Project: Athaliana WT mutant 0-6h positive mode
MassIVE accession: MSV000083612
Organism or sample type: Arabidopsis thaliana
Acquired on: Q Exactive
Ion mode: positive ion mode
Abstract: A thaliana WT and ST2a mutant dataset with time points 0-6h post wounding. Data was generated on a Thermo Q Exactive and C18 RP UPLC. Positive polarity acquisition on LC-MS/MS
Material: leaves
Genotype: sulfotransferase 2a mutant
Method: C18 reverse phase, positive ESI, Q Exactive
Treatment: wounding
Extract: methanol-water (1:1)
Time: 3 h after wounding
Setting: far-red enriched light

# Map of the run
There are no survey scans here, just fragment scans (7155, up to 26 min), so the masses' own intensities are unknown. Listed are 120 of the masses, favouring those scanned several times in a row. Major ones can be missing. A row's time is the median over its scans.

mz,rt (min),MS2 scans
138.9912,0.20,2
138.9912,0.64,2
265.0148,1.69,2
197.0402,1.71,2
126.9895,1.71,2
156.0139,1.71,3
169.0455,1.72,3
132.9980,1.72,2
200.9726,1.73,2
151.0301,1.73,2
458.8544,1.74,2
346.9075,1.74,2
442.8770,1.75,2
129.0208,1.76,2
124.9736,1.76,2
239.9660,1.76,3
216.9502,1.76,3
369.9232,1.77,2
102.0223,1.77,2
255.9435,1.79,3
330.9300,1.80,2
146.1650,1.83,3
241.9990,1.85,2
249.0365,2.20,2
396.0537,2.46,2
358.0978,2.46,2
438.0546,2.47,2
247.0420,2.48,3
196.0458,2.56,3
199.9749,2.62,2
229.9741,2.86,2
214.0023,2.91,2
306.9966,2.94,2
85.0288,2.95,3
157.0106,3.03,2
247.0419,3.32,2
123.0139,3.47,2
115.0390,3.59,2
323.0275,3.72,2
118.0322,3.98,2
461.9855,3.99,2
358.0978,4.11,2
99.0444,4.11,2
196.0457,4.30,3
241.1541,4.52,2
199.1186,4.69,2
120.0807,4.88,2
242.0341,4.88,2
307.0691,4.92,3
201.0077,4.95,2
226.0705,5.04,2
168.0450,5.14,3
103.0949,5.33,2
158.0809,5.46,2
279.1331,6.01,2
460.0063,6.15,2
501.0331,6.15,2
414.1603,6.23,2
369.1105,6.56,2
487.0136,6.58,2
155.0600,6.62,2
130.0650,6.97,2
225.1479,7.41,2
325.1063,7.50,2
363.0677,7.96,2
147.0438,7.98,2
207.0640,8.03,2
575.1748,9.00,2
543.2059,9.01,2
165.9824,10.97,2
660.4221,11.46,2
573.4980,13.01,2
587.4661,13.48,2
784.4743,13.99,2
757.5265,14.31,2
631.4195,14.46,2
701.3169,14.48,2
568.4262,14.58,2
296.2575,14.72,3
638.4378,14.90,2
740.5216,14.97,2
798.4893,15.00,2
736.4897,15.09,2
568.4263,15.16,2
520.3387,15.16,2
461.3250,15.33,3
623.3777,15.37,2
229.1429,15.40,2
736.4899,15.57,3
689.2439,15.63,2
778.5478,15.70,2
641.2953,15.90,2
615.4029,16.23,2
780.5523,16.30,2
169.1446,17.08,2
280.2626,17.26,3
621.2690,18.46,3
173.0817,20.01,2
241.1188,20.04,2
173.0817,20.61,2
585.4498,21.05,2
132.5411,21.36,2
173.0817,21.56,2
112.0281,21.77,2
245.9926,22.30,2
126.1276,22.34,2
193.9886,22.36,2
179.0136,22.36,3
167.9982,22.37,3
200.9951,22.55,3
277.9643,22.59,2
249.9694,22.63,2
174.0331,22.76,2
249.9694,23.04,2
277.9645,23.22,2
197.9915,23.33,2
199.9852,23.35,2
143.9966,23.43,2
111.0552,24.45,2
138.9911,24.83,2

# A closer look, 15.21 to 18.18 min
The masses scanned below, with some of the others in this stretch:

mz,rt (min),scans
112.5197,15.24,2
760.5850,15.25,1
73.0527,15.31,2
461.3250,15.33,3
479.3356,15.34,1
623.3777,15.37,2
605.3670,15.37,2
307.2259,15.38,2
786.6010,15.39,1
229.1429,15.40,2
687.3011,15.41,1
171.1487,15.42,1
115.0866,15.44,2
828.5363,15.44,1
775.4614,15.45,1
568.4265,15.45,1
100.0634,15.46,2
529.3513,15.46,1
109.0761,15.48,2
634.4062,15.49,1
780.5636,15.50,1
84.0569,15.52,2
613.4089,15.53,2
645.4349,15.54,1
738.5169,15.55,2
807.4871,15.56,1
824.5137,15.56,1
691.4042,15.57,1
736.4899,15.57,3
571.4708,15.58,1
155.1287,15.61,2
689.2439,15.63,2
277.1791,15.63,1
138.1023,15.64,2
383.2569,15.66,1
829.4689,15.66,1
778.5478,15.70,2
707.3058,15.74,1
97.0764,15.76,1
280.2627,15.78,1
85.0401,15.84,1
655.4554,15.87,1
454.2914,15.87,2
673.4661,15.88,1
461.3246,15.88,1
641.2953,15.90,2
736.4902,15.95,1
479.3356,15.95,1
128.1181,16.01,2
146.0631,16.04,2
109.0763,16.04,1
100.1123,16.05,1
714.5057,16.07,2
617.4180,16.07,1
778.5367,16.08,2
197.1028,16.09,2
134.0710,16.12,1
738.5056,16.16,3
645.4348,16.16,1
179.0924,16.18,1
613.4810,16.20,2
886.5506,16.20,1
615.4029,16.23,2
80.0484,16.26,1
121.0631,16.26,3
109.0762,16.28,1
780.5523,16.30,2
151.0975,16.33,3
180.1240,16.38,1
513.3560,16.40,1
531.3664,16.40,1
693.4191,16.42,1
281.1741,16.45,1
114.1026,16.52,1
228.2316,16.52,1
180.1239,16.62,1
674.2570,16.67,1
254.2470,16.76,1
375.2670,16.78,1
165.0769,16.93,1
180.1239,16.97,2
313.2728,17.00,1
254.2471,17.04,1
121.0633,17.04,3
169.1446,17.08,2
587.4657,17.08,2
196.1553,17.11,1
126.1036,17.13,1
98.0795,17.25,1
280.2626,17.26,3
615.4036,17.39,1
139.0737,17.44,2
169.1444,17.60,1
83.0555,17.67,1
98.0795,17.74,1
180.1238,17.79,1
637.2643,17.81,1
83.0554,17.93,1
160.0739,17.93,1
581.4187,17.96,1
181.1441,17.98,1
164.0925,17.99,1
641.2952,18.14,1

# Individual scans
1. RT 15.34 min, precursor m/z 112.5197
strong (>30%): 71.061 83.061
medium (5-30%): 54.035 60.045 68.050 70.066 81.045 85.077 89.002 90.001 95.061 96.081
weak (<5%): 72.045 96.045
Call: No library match. No confident formula.

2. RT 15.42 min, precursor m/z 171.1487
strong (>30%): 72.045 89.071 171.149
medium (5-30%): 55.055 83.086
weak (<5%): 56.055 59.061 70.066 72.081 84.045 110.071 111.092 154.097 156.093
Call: Ion C9H19N2O+, likely [M+H]+ of C9H18N2O; structure open.
Structure candidates for C9H18N2O [M+H]+, most likely first: 3-Cyclohexyl-1,1-dimethylurea, CN(C)C(=O)NC1CCCCC1, p=0.28 | something else, p=0.72
Fragment ions: m/z 55.055 C4H7+ | m/z 72.045 C3H6NO+ (loss of C6H13N) | m/z 83.086 C6H11+ (loss of C3H8N2O) | m/z 89.071 C3H9N2O+ (loss of C6H10) | m/z 171.149 C9H19N2O+ precursor

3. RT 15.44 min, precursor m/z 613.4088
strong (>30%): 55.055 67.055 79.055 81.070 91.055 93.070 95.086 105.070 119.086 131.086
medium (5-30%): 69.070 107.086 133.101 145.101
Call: Best ion formula, uncertain: C37H57O7+. This ion alone may not settle the call.
Fragment ions: m/z 55.055 C4H7+ | m/z 67.055 C5H7+ | m/z 69.070 C5H9+ | m/z 79.055 C6H7+ | m/z 81.070 C6H9+ | m/z 91.055 C7H7+ | m/z 93.070 C7H9+ | m/z 95.086 C7H11+ | m/z 105.070 C8H9+ | m/z 107.086 C8H11+ | m/z 119.086 C9H11+ | m/z 131.086 C10H11+ | m/z 133.101 C10H13+ | m/z 145.101 C11H13+

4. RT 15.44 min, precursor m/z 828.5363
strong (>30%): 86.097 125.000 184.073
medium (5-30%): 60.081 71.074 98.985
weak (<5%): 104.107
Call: Best ion formula, uncertain: C44H79NO11P+. Likely class: Glycerophospholipids.
Fragment ions: m/z 60.081 C3H10N+ | m/z 86.097 C5H12N+ | m/z 98.985 H4O4P+ | m/z 125.000 C2H6O4P+ | m/z 184.073 C5H15NO4P+

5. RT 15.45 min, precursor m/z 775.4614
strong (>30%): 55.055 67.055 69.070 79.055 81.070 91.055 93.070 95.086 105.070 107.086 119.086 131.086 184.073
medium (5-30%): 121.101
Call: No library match. No confident formula. Low-mass fragments fit 131.086 C10H11+, 121.101 C9H13+, 119.086 C9H11+, 107.086 C8H11+, 105.070 C8H9+, 95.086 C7H11+, 93.070 C7H9+, 91.055 C7H7+, 81.070 C6H9+, 79.055 C6H7+, 69.070 C5H9+, 67.055 C5H7+, 55.055 C4H7+. Commonly read as 91.055 (benzyl or tropylium), though other structures fit.

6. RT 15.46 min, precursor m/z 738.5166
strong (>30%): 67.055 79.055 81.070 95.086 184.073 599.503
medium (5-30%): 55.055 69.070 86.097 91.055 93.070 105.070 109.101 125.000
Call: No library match. No confident formula. Low-mass fragments fit 109.101 C8H13+, 105.070 C8H9+, 95.086 C7H11+, 93.070 C7H9+, 91.055 C7H7+, 86.097 C5H12N+, 81.070 C6H9+, 79.055 C6H7+, 69.070 C5H9+, 67.055 C5H7+, 55.055 C4H7+. Commonly read as 91.055 (benzyl or tropylium), though other structures fit.

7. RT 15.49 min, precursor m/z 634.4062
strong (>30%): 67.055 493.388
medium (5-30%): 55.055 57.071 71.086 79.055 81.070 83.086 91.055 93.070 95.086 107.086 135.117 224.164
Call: Composition C32H61NO9P+; not identified further. Likely class: Glycerophospholipids.
Fragment ions: m/z 55.055 C4H7+ | m/z 57.071 C4H9+ | m/z 67.055 C5H7+ | m/z 71.086 C5H11+ | m/z 79.055 C6H7+ | m/z 81.070 C6H9+ | m/z 83.086 C6H11+ | m/z 91.055 C7H7+ | m/z 93.070 C7H9+ | m/z 95.086 C7H11+ | m/z 107.086 C8H11+ | m/z 135.117 C10H15+ | m/z 224.164 C13H22NO2+

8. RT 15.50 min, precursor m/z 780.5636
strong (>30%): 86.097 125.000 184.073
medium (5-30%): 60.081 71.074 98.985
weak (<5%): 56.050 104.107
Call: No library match. No confident formula. Low-mass fragments fit 86.097 C5H12N+, 60.081 C3H10N+.

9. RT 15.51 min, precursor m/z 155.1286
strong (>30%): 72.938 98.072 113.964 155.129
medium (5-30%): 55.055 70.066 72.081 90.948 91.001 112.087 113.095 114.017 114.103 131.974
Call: Composition C7H15N4+; not identified further. Some main peaks are unassigned, so the spectrum may be mixed.

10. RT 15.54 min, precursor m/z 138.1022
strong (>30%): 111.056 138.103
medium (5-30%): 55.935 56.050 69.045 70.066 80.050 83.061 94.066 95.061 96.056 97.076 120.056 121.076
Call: Composition C7H12N3+; not identified further.
Fragment ions: m/z 56.050 C3H6N+ (loss of C4H6N2) | m/z 69.045 C3H5N2+ (loss of C4H7N) | m/z 70.066 C4H8N+ (loss of C3H4N2) | m/z 80.050 C5H6N+ (loss of C2H6N2) | m/z 83.061 C4H7N2+ (loss of C3H5N) | m/z 94.066 C6H8N+ (loss of CH4N2) | m/z 95.061 C5H7N2+ (loss of C2H5N) | m/z 96.056 C4H6N3+ (loss of C3H6) | m/z 97.076 C5H9N2+ (loss of C2H3N) | m/z 121.076 C7H9N2+ (loss of NH3) | m/z 138.103 C7H12N3+ precursor

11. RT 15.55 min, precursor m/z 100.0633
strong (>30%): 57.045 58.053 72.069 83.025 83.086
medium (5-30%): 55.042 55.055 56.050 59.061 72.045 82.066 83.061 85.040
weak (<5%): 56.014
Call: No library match. No confident formula. Losses from the precursor: CO to 72.069, C2H2O to 58.053. Low-mass fragments fit 85.040 C3H5N2O+, 83.061 C4H7N2+, 72.045 C3H6NO+, 59.061 C2H7N2+, 57.045 C2H5N2+, 56.050 C3H6N+, 55.055 C4H7+.

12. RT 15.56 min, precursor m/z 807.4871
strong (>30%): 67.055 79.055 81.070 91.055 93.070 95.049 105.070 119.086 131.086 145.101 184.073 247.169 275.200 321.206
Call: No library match. No confident formula. Low-mass fragments fit 145.101 C11H13+, 131.086 C10H11+, 119.086 C9H11+, 105.070 C8H9+, 95.049 C6H7O+, 93.070 C7H9+, 91.055 C7H7+, 81.070 C6H9+, 79.055 C6H7+, 67.055 C5H7+. Commonly read as 91.055 (benzyl or tropylium), though other structures fit.

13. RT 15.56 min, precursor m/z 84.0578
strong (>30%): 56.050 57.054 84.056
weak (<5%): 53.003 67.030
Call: Ion C3H6N3+, likely [M+H]+ of C3H5N3; structure open.

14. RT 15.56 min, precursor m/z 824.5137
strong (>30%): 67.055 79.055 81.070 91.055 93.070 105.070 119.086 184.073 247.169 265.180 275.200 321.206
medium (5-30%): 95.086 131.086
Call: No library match. No confident formula. Low-mass fragments fit 131.086 C10H11+, 119.086 C9H11+, 105.070 C8H9+, 95.086 C7H11+, 93.070 C7H9+, 91.055 C7H7+, 81.070 C6H9+, 79.055 C6H7+, 67.055 C5H7+. Commonly read as 91.055 (benzyl or tropylium), though other structures fit.

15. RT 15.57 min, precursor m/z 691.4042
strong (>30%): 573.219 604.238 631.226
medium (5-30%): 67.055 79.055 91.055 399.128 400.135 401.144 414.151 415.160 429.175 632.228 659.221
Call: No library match. No confident formula. Low-mass fragments fit 91.055 C7H7+, 79.055 C6H7+, 67.055 C5H7+.

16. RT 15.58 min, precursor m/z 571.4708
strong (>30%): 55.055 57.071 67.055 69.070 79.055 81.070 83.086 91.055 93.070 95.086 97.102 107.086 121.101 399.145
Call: Best ion formula, uncertain: C37H63O4+.
Fragment ions: m/z 55.055 C4H7+ | m/z 57.071 C4H9+ | m/z 67.055 C5H7+ | m/z 69.070 C5H9+ | m/z 79.055 C6H7+ | m/z 81.070 C6H9+ | m/z 83.086 C6H11+ | m/z 91.055 C7H7+ | m/z 93.070 C7H9+ | m/z 95.086 C7H11+ | m/z 97.102 C7H13+ | m/z 107.086 C8H11+ | m/z 121.101 C9H13+

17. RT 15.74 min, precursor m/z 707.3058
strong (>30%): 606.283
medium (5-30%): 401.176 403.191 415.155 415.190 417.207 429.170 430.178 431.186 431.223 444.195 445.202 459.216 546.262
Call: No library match. Ranked ion formulas (unconfirmed): C39H47O12+, score 0.43.

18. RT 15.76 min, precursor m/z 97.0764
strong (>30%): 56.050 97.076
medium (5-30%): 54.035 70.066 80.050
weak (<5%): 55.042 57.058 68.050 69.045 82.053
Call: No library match. No confident formula. Losses from the precursor: NH3 to 80.050, HCN to 70.066. Low-mass fragments fit 80.050 C5H6N+, 70.066 C4H8N+, 69.045 C3H5N2+, 68.050 C4H6N+, 56.050 C3H6N+, 54.035 C3H4N+. Commonly read as 70.066 (proline immonium), though other structures fit.

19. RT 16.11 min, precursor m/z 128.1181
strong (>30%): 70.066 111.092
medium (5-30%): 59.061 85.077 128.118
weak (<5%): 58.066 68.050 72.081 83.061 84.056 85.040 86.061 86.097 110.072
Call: Composition C6H14N3+; not identified further.
Structure candidates for C6H13N3 [M+H]+, most likely first: (2-methyl-1,4,5,6-tetrahydropyrimidin-6-yl)methanamine, CC1=NCCC(CN)N1, p=0.12 | 3-(3-aminopropylamino)propanenitrile, N#CCCNCCCN, p=0.06 | something else, p=0.82
Fragment ions: m/z 59.061 C2H7N2+ (loss of C4H7N) | m/z 70.066 C4H8N+ (loss of C2H6N2) | m/z 85.077 C4H9N2+ (loss of C2H5N) | m/z 111.092 C6H11N2+ (loss of NH3) | m/z 128.118 C6H14N3+ precursor

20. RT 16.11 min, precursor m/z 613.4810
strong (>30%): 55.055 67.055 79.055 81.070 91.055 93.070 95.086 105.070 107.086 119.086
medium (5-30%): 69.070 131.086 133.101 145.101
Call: Ion C39H65O5+, likely [M+H]+ of C39H64O5; structure open. Likely class: Glycerolipids.
Fragment ions: m/z 55.055 C4H7+ | m/z 67.055 C5H7+ | m/z 69.070 C5H9+ | m/z 79.055 C6H7+ | m/z 81.070 C6H9+ | m/z 91.055 C7H7+ | m/z 93.070 C7H9+ | m/z 95.086 C7H11+ | m/z 105.070 C8H9+ | m/z 107.086 C8H11+ | m/z 119.086 C9H11+ | m/z 131.086 C10H11+ | m/z 133.101 C10H13+ | m/z 145.101 C11H13+

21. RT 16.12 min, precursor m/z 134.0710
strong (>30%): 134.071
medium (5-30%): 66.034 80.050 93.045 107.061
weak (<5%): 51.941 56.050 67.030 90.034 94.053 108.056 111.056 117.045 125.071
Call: Composition C7H8N3+; not identified further. Possibly formed in the source.
Fragment ions: m/z 56.050 C3H6N+ (loss of C4H2N2) | m/z 66.034 C4H4N+ (loss of C3H4N2) | m/z 67.030 C3H3N2+ (loss of C4H5N) | m/z 80.050 C5H6N+ (loss of C2H2N2) | m/z 90.034 C6H4N+ (loss of CH4N2) | m/z 93.045 C5H5N2+ (loss of C2H3N) | m/z 94.053 C5H6N2+• | m/z 107.061 C6H7N2+ (loss of HCN) | m/z 108.056 C5H6N3+ (loss of C2H2) | m/z 117.045 C7H5N2+ (loss of NH3) | m/z 134.071 C7H8N3+ precursor

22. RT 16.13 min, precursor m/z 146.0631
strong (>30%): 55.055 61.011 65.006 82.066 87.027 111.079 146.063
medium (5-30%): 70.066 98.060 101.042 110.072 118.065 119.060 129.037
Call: Composition C6H12NOS+; not identified further.
Fragment ions: m/z 55.055 C4H7+ (loss of C2H5NOS) | m/z 61.011 C2H5S+ (loss of C4H7NO) | m/z 65.006 CH5OS+ (loss of C5H7N) | m/z 70.066 C4H8N+ (loss of C2H4OS) | m/z 82.066 C5H8N+ (loss of CH4OS) | m/z 87.027 C4H7S+ (loss of C2H5NO) | m/z 98.060 C5H8NO+ (loss of CH4S) | m/z 101.042 C5H9S+ (loss of CH3NO) | m/z 129.037 C6H9OS+ (loss of NH3) | m/z 146.063 C6H12NOS+ precursor

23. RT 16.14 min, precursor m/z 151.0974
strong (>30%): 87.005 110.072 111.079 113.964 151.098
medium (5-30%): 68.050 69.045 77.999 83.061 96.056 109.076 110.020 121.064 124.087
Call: Composition C7H11N4+; not identified further.
Fragment ions: m/z 68.050 C4H6N+ (loss of C3H5N3) | m/z 69.045 C3H5N2+ (loss of C4H6N2) | m/z 83.061 C4H7N2+ (loss of C3H4N2) | m/z 96.056 C4H6N3+ (loss of C3H5N) | m/z 109.076 C6H9N2+ (loss of CH2N2) | m/z 110.072 C5H8N3+ (loss of C2H3N) | m/z 121.064 C6H7N3+• | m/z 124.087 C6H10N3+ (loss of HCN) | m/z 151.098 C7H11N4+ precursor

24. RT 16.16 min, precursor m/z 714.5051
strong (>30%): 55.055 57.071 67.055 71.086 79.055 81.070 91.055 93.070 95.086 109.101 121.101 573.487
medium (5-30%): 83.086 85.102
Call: Composition C39H73NO8P+; not identified further. Likely class: Glycerophospholipids.
Fragment ions: m/z 55.055 C4H7+ | m/z 57.071 C4H9+ | m/z 67.055 C5H7+ | m/z 71.086 C5H11+ | m/z 79.055 C6H7+ | m/z 81.070 C6H9+ | m/z 83.086 C6H11+ | m/z 85.102 C6H13+ | m/z 91.055 C7H7+ | m/z 93.070 C7H9+ | m/z 95.086 C7H11+ | m/z 109.101 C8H13+ | m/z 121.101 C9H13+

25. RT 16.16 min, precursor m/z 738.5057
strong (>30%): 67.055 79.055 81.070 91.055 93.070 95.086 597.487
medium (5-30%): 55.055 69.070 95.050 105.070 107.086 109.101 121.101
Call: phosphatidylethanolamine; PE 36:5; C41H72NO8P; [M+H]+. Sum composition; the individual chains are not resolved.
Fragment ions: m/z 55.055 C4H7+ | m/z 67.055 C5H7+ | m/z 69.070 C5H9+ | m/z 79.055 C6H7+ | m/z 81.070 C6H9+ | m/z 91.055 C7H7+ | m/z 93.070 C7H9+ | m/z 95.050 C6H7O+ | m/z 95.086 C7H11+ | m/z 105.070 C8H9+ | m/z 107.086 C8H11+ | m/z 109.101 C8H13+ | m/z 121.101 C9H13+

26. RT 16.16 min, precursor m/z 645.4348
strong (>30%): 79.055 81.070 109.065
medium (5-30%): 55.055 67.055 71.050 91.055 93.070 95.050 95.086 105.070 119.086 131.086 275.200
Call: Composition C38H61O8+; not identified further.
Fragment ions: m/z 55.055 C4H7+ | m/z 67.055 C5H7+ | m/z 71.050 C4H7O+ | m/z 79.055 C6H7+ | m/z 81.070 C6H9+ | m/z 91.055 C7H7+ | m/z 93.070 C7H9+ | m/z 95.050 C6H7O+ | m/z 95.086 C7H11+ | m/z 105.070 C8H9+ | m/z 109.065 C7H9O+ | m/z 119.086 C9H11+ | m/z 131.086 C10H11+

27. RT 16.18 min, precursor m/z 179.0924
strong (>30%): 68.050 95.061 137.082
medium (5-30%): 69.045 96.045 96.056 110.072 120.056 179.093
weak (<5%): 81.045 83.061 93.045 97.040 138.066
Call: Composition C8H11N4O+; not identified further.
Fragment ions: m/z 68.050 C4H6N+ | m/z 69.045 C3H5N2+ | m/z 95.061 C5H7N2+ (loss of C3H4N2O) | m/z 96.045 C5H6NO+ (loss of C3H5N3) | m/z 96.056 C4H6N3+ (loss of C4H5NO) | m/z 110.072 C5H8N3+ (loss of C3H3NO) | m/z 120.056 C6H6N3+ (loss of C2H5NO) | m/z 137.082 C6H9N4+ (loss of C2H2O) | m/z 179.093 C8H11N4O+ precursor

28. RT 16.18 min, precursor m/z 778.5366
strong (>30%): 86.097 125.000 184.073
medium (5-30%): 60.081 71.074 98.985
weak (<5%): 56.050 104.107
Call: [M+H]+ of PC 36:6, C44H76NO8P (rule-based lipid annotation).
Fragment ions: m/z 60.081 C3H10N+ | m/z 86.097 C5H12N+ | m/z 98.985 H4O4P+ | m/z 125.000 C2H6O4P+ | m/z 184.073 C5H15NO4P+

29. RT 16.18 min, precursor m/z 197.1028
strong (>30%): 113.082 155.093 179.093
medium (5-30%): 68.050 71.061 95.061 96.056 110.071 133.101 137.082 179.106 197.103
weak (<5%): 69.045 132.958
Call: Ion C8H13N4O2+, likely [M+H]+ of C8H12N4O2; structure open.
Fragment ions: m/z 68.050 C4H6N+ | m/z 69.045 C3H5N2+ | m/z 71.061 C3H7N2+ | m/z 95.061 C5H7N2+ | m/z 96.056 C4H6N3+ | m/z 110.071 C5H8N3+ (loss of C3H5NO2) | m/z 113.082 C4H9N4+ (loss of C4H4O2) | m/z 137.082 C6H9N4+ (loss of C2H4O2) | m/z 155.093 C6H11N4O+ (loss of C2H2O) | m/z 179.093 C8H11N4O+ (loss of H2O) | m/z 197.103 C8H13N4O2+ precursor

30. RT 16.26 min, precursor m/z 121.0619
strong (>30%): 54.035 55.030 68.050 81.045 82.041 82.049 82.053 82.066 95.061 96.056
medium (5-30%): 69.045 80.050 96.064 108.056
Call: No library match. No confident formula. Low-mass fragments fit 108.056 C5H6N3+, 69.045 C3H5N2+, 68.050 C4H6N+, 55.030 C2H3N2+, 54.035 C3H4N+.

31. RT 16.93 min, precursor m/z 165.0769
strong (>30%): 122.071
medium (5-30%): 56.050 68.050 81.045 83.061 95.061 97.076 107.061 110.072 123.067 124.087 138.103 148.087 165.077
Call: Composition C7H9N4O+; not identified further.
Fragment ions: m/z 56.050 C3H6N+ | m/z 68.050 C4H6N+ (loss of C3H3N3O) | m/z 81.045 C4H5N2+ (loss of C3H4N2O) | m/z 83.061 C4H7N2+ (loss of C3H2N2O) | m/z 95.061 C5H7N2+ (loss of C2H2N2O) | m/z 97.076 C5H9N2+ (loss of C2N2O) | m/z 107.061 C6H7N2+ (loss of CH2N2O) | m/z 110.072 C5H8N3+ (loss of C2HNO) | m/z 122.071 C6H8N3+ (loss of HNCO) | m/z 123.067 C5H7N4+ (loss of C2H2O) | m/z 165.077 C7H9N4O+ precursor

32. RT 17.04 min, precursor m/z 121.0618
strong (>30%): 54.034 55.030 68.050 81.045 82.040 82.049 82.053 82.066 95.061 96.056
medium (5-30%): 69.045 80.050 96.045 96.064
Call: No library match. No confident formula. Low-mass fragments fit 69.045 C3H5N2+, 68.050 C4H6N+, 55.030 C2H3N2+, 54.034 C3H4N+.

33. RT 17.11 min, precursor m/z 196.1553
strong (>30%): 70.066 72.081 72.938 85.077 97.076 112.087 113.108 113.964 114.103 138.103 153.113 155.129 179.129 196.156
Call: Composition C9H18N5+; not identified further.
Fragment ions: m/z 70.066 C4H8N+ | m/z 72.081 C4H10N+ | m/z 85.077 C4H9N2+ | m/z 97.076 C5H9N2+ (loss of C4H9N3) | m/z 112.087 C5H10N3+ (loss of C4H8N2) | m/z 113.108 C6H13N2+ (loss of C3H5N3) | m/z 114.103 C5H12N3+ (loss of C4H6N2) | m/z 138.103 C7H12N3+ (loss of C2H6N2) | m/z 153.113 C7H13N4+ (loss of C2H5N) | m/z 155.129 C7H15N4+ (loss of C2H3N) | m/z 179.129 C9H15N4+ (loss of NH3) | m/z 196.156 C9H18N5+ precursor

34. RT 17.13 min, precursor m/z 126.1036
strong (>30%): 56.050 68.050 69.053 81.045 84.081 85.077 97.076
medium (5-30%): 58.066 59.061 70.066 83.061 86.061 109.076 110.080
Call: Composition C6H12N3+; not identified further.
Fragment ions: m/z 56.050 C3H6N+ (loss of C3H6N2) | m/z 58.066 C3H8N+ (loss of C3H4N2) | m/z 59.061 C2H7N2+ (loss of C4H5N) | m/z 68.050 C4H6N+ (loss of C2H6N2) | m/z 70.066 C4H8N+ (loss of C2H4N2) | m/z 81.045 C4H5N2+ (loss of C2H7N) | m/z 83.061 C4H7N2+ (loss of C2H5N) | m/z 84.081 C5H10N+ (loss of CH2N2) | m/z 85.077 C4H9N2+ (loss of C2H3N) | m/z 97.076 C5H9N2+ (loss of CH3N) | m/z 109.076 C6H9N2+ (loss of NH3)

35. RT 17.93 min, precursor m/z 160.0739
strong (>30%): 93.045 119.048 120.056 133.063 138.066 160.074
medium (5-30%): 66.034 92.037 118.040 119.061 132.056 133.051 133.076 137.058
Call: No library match. No confident formula. Losses from the precursor: HCN to 133.063. Low-mass fragments fit 133.051 C6H5N4+, 132.056 C7H6N3+, 120.056 C6H6N3+, 119.061 C7H7N2+, 118.040 C6H4N3+, 93.045 C5H5N2+, 66.034 C4H4N+.

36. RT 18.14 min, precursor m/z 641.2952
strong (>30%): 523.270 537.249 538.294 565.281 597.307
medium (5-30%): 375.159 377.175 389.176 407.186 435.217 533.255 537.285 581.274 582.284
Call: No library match. Ranked ion formulas (unconfirmed): C35H45O11+, score 0.70. The first would be C35H44O11 as [M+H]+. Under C35H45O11+: assigned ions: 597.307 C34H45O9+, 565.281 C33H41O8+, 537.285 C32H41O7+, 537.249 C31H37O8+, 533.255 C32H37O7+, 523.270 C31H39O7+, 435.217 C27H31O5+, 407.186 C25H27O5+, 389.176 C25H25O4+, 377.175 C24H25O4+, 375.159 C24H23O4+. Losses from the precursor: CO2 to 597.307.

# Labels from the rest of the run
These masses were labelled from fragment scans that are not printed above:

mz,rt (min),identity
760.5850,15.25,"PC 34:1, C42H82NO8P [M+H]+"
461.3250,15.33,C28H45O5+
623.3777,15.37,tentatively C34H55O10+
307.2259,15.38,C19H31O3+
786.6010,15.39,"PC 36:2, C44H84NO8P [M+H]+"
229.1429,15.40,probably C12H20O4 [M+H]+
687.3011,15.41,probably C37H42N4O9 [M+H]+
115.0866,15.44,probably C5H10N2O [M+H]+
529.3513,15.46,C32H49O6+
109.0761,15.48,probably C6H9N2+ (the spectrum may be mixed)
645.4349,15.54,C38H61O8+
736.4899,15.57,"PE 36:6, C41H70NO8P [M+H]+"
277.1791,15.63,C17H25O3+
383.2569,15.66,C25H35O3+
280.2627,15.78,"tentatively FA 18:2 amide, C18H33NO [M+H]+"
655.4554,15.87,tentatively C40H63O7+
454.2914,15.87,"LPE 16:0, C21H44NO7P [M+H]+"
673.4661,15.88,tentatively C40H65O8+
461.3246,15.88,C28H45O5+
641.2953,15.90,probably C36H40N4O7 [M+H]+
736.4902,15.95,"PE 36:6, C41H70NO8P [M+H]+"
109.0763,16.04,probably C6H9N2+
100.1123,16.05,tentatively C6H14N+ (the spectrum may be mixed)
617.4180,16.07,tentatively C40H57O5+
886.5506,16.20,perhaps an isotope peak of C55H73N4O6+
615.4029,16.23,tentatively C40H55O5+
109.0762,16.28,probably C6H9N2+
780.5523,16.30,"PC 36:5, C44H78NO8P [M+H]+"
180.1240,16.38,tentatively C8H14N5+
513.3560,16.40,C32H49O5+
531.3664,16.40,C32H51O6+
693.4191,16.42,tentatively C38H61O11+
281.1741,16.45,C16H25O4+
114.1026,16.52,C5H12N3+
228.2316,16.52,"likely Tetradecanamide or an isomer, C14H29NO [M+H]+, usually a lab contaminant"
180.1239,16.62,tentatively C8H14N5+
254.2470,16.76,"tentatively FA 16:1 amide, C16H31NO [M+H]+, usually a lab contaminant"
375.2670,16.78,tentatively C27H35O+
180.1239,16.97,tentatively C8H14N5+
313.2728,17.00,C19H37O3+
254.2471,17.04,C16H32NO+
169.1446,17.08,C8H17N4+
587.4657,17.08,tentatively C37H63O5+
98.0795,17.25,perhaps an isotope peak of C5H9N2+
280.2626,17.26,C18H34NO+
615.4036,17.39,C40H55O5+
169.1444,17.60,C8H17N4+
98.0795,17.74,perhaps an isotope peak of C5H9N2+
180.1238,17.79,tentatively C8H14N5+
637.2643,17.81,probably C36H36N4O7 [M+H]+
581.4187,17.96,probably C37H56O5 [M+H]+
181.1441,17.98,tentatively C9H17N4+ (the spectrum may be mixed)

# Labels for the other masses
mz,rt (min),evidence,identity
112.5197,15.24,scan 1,unassigned
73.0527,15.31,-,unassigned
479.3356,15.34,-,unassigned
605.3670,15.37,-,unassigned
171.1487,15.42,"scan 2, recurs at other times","probably C9H18N2O [M+H]+ (perhaps background, or a peak's tail)"
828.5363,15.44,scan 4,tentatively C44H79NO11P+
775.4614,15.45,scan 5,unassigned
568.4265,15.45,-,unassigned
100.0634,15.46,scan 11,unassigned
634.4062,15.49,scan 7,C32H61NO9P+
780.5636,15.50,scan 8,unassigned
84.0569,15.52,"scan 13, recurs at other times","probably C3H5N3 [M+H]+ (perhaps background, or a peak's tail)"
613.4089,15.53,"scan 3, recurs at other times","tentatively C37H57O7+ (perhaps background, or a peak's tail)"
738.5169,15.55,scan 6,unassigned
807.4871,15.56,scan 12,unassigned
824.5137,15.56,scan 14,unassigned
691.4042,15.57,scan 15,unassigned
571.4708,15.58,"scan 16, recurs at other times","tentatively C37H63O4+ (perhaps background, or a peak's tail)"
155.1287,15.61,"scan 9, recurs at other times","probably C7H15N4+ (the spectrum may be mixed) (perhaps background, or a peak's tail)"
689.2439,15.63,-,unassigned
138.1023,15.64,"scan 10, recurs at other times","C7H12N3+ (perhaps background, or a peak's tail)"
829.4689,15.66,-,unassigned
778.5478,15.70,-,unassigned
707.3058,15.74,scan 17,unassigned
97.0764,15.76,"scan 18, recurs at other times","unassigned (perhaps background, or a peak's tail)"
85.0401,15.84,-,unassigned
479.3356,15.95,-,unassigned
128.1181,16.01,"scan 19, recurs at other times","C6H14N3+ (perhaps background, or a peak's tail)"
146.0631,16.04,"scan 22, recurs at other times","C6H12NOS+ (perhaps background, or a peak's tail)"
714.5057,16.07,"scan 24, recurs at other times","C39H73NO8P+ (perhaps background, or a peak's tail)"
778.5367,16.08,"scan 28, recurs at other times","PC 36:6, C44H76NO8P [M+H]+ (perhaps background, or a peak's tail)"
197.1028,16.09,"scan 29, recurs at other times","probably C8H12N4O2 [M+H]+ (perhaps background, or a peak's tail)"
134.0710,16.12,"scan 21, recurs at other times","C7H8N3+ (perhaps background, or a peak's tail)"
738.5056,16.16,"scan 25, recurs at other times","PE 36:5, C41H72NO8P [M+H]+ (perhaps background, or a peak's tail)"
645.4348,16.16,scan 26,C38H61O8+
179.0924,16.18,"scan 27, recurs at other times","C8H11N4O+ (perhaps background, or a peak's tail)"
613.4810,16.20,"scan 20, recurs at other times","probably C39H64O5 [M+H]+ (perhaps background, or a peak's tail)"
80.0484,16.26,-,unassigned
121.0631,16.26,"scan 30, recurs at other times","unassigned (perhaps background, or a peak's tail)"
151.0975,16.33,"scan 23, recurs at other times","C7H11N4+ (perhaps background, or a peak's tail)"
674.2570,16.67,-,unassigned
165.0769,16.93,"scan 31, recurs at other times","C7H9N4O+ (perhaps background, or a peak's tail)"
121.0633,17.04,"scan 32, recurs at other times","unassigned (perhaps background, or a peak's tail)"
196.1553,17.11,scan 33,C9H18N5+
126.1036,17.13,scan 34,C6H12N3+
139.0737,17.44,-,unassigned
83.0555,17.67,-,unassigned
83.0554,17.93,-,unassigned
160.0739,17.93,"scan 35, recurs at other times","unassigned (perhaps background, or a peak's tail)"
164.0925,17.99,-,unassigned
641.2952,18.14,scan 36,unassigned